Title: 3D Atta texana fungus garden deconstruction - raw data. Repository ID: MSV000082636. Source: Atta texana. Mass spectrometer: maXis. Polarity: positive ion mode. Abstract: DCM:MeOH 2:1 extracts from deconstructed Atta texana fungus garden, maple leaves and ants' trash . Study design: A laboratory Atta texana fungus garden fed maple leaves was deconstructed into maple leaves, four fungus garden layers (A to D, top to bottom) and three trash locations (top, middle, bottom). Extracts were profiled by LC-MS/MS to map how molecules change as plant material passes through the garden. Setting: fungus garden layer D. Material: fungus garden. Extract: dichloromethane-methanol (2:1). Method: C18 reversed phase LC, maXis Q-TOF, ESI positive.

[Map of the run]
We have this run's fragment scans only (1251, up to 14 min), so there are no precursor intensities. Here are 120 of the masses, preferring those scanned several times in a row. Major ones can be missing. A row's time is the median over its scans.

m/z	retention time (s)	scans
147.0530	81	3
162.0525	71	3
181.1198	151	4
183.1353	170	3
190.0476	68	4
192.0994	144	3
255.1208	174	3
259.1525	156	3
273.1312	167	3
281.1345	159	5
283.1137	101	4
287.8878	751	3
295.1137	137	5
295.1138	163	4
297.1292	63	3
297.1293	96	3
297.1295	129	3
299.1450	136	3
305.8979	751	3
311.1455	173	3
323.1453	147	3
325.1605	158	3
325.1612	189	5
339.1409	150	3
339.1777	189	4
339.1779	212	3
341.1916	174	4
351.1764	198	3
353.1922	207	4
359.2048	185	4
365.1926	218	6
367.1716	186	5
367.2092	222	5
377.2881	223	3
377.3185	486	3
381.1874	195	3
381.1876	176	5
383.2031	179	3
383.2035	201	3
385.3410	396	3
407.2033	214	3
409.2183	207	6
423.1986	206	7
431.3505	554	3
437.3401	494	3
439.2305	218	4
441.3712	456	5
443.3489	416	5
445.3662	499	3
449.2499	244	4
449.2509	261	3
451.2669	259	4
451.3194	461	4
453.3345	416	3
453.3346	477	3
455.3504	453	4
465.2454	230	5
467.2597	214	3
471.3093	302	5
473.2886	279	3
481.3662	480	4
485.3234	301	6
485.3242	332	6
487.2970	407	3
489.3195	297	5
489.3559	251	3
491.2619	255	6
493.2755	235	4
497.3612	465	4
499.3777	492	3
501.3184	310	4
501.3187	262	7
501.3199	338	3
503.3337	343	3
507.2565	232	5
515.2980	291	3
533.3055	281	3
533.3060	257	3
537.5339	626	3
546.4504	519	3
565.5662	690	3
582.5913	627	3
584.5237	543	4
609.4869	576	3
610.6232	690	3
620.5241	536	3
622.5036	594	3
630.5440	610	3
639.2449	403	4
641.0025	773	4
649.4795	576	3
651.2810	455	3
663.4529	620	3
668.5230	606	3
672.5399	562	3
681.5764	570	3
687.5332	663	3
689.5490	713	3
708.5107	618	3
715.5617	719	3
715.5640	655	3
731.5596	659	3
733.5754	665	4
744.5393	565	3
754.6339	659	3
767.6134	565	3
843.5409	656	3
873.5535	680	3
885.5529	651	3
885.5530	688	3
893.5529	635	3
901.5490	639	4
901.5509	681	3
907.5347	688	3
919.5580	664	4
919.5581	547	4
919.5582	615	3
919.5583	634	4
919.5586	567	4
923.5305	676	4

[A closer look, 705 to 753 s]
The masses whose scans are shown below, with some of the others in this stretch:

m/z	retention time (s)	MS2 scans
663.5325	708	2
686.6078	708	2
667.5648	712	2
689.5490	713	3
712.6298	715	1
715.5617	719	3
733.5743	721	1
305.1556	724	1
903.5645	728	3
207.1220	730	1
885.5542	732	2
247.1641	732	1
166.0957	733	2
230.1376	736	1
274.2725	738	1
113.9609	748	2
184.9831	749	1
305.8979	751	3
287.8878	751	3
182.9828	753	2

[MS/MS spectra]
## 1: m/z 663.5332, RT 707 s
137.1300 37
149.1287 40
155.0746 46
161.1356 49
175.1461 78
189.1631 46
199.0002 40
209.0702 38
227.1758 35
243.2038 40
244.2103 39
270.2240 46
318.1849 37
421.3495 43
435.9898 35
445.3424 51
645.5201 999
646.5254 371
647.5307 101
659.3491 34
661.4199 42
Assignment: Likely inorganic or metal-containing ion. A better scan would help confirm this.

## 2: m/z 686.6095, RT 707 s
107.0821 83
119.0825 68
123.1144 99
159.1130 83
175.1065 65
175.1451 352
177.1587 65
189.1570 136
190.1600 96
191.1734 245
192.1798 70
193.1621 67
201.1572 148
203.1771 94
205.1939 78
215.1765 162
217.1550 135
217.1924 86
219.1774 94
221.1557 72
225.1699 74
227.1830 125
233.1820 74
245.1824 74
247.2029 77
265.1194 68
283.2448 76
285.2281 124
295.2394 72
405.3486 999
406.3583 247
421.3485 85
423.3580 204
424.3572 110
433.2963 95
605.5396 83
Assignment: The ion is C44H80NO4+. A better scan would help confirm this. Some main peaks are unassigned, so the spectrum may be mixed.

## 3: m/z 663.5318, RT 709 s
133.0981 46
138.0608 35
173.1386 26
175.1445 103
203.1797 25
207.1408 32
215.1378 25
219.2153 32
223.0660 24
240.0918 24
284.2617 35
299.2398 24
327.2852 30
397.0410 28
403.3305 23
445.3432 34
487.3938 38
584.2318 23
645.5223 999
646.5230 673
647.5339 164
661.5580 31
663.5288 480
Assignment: Likely inorganic or metal-containing ion. A better scan would help confirm this.

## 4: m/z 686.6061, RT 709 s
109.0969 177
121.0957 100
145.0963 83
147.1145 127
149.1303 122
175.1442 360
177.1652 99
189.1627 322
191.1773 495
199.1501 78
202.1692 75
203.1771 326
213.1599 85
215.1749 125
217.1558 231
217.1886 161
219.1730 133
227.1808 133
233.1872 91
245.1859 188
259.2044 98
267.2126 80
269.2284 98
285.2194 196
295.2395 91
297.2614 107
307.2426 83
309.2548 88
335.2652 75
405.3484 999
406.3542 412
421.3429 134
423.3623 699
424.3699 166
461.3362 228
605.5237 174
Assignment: The ion is C44H80NO4+. A better scan would help confirm this. Some main peaks are unassigned, so the spectrum may be mixed.

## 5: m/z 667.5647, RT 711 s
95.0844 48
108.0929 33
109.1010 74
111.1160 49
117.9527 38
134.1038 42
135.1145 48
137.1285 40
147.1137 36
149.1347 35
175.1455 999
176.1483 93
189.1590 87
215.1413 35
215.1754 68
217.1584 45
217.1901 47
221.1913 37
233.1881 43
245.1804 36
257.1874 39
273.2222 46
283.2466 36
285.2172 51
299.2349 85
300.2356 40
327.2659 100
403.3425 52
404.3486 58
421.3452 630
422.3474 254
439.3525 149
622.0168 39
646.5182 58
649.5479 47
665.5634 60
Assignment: Ion formula probably C44H75O4+. Some main peaks are unassigned, so the spectrum may be mixed.

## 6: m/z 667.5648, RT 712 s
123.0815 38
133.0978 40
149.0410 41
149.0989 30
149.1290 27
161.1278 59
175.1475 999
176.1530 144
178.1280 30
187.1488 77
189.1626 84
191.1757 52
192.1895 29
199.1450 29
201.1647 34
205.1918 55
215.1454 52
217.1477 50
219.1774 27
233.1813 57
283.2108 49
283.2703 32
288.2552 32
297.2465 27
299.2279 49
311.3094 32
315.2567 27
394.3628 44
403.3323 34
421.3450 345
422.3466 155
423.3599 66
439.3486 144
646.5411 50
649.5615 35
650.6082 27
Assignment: The ion is C44H75O4+.
Peak assignments: 175.1475 C13H19+; 187.1488 C14H19+; 189.1626 C14H21+; 421.3450 C30H45O+; 423.3599 C30H47O+

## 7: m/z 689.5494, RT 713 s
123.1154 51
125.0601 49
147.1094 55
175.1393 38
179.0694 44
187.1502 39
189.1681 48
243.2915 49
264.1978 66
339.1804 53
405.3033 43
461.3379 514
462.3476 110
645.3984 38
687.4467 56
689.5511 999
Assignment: The ion is C44H74NaO4+. Another ion of the same compound would help confirm this.
Peak assignments: 125.0601 C7H9O2+; 179.0694 C10H11O3+; 461.3379 C30H46NaO2+; 462.3476 C30H47NaO2+•; 689.5511 precursor

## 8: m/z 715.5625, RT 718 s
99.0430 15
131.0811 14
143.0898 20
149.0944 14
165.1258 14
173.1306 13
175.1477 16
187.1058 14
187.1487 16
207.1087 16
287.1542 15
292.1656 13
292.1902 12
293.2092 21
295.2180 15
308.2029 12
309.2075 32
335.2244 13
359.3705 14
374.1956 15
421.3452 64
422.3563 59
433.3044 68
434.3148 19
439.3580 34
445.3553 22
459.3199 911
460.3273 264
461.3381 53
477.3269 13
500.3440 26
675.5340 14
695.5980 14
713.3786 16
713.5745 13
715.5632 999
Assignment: Ion formula probably C46H76NaO4+. Another ion of the same compound would help confirm this.

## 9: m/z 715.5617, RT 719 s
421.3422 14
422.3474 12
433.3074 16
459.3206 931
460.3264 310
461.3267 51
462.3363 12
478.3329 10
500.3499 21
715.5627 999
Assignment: Ion formula probably C46H76NaO4+. Another ion of the same compound would help confirm this.
Peak assignments: 459.3206 C30H44NaO2+; 715.5627 precursor

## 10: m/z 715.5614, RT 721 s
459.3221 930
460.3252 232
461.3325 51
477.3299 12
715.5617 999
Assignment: Ion formula probably C46H76NaO4+. Another ion of the same compound would help confirm this.
Peak assignments: 459.3221 C30H44NaO2+; 715.5617 precursor

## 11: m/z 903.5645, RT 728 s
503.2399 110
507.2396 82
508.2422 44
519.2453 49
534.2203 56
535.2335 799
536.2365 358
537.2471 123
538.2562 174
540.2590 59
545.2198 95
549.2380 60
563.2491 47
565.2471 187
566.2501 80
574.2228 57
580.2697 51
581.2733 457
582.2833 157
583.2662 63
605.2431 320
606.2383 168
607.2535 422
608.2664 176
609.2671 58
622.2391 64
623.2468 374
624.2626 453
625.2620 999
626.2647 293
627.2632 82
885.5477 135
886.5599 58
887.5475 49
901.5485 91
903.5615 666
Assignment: Likely formula C55H74N4O7 ([M+H]+, ion C55H75N4O7+). Likely class: Tetrapyrroles and derivatives. A better scan would help confirm this.
Structure candidates for C55H74N4O7 [M+H]+, most likely first: 38% C=Cc1c(C)c2cc3nc(c4c5nc(cc6[nH]c(cc1[nH]2)c(C)c6CC)C(C)=C5C(=O)OC4(O)C(=O)OC)C(CCC(=O)OCC=C(C)CCCC(C)CCCC(C)CCCC(C)C)C3C; 62% other
Peak assignments: 508.2422 C28H34N3O6+; 534.2203 C29H32N3O7+; 535.2335 C32H31N4O4+; 537.2471 C32H33N4O4+; 545.2198 C33H29N4O4+; 549.2380 C34H33N2O5+; 563.2491 C30H35N4O7+; 565.2471 C35H35NO6+•; 574.2228 C36H32NO6+; 580.2697 C36H38NO6+; 581.2733 C34H37N4O5+; 582.2833 C36H40NO6+; 583.2662 C36H39O7+; 605.2431 C37H35NO7+•; 606.2383 C36H34N2O7+•; 607.2535 C35H35N4O6+; 608.2664 C37H38NO7+; 623.2468 C35H35N4O7+; 625.2620 C35H37N4O7+; 885.5477 C55H73N4O6+; 903.5615 precursor

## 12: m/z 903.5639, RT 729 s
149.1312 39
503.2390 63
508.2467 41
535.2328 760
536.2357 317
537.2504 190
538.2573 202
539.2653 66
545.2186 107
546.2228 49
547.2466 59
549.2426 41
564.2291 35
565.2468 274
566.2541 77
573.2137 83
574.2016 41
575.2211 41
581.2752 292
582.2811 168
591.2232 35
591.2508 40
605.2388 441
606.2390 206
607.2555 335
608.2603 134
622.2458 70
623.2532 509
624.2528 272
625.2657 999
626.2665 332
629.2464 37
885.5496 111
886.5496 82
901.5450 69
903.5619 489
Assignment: Ion formula probably C55H75N4O7+.
Structure candidates for C55H74N4O7 [M+H]+, most likely first: 7% C=Cc1c(C)c2cc3nc(c4c5nc(cc6[nH]c(cc1[nH]2)c(C)c6CC)C(C)=C5C(=O)OC4(O)C(=O)OC)C(CCC(=O)OCC=C(C)CCCC(C)CCCC(C)CCCC(C)C)C3C; 5% CCC1=C(C)C2=NC1=CC1=C(C)C3=C(O)C(O)(C(=O)OC)C(=C4NC(=CC5=NC(=C2)C(C(C)=O)=C5C)C(C)C4CCC(=O)OCC=C(C)CCCC(C)CCCC(C)CCCC(C)C)C3=N1; 88% other
Peak assignments: 508.2467 C33H34NO4+; 535.2328 C32H31N4O4+; 537.2504 C32H33N4O4+; 538.2573 C34H36NO5+; 539.2653 C32H35N4O4+; 545.2186 C33H29N4O4+; 547.2466 C36H35O5+; 565.2468 C33H33N4O5+; 566.2541 C35H36NO6+; 581.2752 C34H37N4O5+; 582.2811 C34H38N4O5+•; 591.2508 C36H35N2O6+; 605.2388 C35H33N4O6+; 607.2555 C35H35N4O6+; 625.2657 C35H37N4O7+; 885.5496 C55H73N4O6+; 903.5619 precursor

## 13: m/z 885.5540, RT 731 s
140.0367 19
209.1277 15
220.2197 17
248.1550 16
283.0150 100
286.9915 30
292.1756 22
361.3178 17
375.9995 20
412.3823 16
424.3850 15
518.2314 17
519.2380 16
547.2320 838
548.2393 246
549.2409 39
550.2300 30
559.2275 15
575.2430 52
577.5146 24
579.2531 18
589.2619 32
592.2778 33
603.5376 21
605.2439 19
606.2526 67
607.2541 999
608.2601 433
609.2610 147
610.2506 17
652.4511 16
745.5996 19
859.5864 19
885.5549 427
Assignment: Likely formula C55H72N4O6 ([M+H]+, ion C55H73N4O6+). Likely class: Tetrapyrroles and derivatives.
Peak assignments: 547.2320 C33H31N4O4+; 548.2393 C33H32N4O4+•; 575.2430 C37H35O6+; 607.2541 C35H35N4O6+; 885.5549 precursor

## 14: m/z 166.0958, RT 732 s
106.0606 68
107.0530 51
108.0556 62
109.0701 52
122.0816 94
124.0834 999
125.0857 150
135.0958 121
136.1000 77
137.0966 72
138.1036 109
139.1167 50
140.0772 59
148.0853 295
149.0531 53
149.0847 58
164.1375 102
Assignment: Losses from the precursor: H2O to 148.0853. Fragments with one fitting formula: 122.0816 C4H12NO3+. No formula scored well. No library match.

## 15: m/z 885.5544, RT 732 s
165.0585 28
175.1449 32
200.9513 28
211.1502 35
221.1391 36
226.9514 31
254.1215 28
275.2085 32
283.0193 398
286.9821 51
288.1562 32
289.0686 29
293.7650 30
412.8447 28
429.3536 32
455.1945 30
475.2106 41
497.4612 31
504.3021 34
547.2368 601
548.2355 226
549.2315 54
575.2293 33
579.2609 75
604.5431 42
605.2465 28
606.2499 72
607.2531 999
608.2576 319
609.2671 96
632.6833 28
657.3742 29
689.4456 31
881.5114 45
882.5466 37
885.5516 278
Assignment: Ion formula probably C55H73N4O6+. Likely class: Tetrapyrroles and derivatives.
Peak assignments: 547.2368 C35H33NO5+•; 579.2609 C34H35N4O5+; 607.2531 C35H35N4O6+; 609.2671 C35H37N4O6+; 885.5516 precursor

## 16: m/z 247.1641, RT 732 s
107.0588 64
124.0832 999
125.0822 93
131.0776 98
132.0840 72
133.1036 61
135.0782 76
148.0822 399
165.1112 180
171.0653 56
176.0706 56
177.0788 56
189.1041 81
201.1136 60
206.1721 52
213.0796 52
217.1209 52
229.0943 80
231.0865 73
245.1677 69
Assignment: Ion formula probably C11H23N2O4+. A better scan would help confirm this.

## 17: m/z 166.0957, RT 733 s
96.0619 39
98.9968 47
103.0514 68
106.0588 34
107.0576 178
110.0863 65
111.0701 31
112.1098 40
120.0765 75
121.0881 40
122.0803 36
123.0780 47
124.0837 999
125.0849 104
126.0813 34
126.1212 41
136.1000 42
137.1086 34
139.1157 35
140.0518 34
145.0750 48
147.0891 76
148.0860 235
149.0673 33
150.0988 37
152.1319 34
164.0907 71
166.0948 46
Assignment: Losses from the precursor: H2O to 148.0860. Fragments with one fitting formula: 148.0860 C8H10N3+. No formula scored well. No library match.

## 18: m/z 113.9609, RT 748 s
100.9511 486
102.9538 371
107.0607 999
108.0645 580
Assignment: Likely inorganic or metal-containing ion. A better scan would help confirm this.

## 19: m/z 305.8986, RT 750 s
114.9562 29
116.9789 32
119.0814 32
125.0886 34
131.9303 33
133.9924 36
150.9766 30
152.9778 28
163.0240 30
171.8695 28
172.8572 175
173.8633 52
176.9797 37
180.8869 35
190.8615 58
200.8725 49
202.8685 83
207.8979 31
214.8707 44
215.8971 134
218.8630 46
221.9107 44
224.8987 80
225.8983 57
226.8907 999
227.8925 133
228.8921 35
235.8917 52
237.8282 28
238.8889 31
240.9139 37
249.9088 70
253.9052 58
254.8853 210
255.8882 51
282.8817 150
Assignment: Likely inorganic or metal-containing ion.

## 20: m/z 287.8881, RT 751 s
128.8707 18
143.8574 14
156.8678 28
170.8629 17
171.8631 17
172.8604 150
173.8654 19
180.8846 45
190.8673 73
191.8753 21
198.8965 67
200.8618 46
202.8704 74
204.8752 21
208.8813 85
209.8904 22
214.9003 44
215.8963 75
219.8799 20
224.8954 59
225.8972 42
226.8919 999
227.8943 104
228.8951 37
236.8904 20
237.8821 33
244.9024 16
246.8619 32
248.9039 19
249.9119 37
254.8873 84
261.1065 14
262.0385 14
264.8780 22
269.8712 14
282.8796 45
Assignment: Likely inorganic or metal-containing ion.

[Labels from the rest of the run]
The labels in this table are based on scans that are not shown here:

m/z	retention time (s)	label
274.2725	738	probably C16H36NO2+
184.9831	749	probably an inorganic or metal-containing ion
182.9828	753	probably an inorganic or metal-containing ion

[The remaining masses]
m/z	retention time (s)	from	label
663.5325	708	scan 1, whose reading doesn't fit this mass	unlabelled
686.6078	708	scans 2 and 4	probably C44H80NO4+ (the spectrum may be mixed)
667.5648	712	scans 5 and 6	tentatively C44H75O4+ (the spectrum may be mixed)
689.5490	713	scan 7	probably C44H74NaO4+
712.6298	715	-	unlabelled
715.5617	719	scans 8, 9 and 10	tentatively C46H76NaO4+
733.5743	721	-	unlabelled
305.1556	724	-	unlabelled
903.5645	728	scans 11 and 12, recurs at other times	probably C55H74N4O7 [M+H]+ (perhaps background, or a peak's tail)
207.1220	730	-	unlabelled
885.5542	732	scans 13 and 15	probably C55H72N4O6 [M+H]+
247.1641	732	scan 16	tentatively C11H23N2O4+
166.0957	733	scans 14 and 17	unlabelled
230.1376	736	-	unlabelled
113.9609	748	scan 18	probably an inorganic or metal-containing ion
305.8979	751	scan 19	probably an inorganic or metal-containing ion
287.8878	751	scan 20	probably an inorganic or metal-containing ion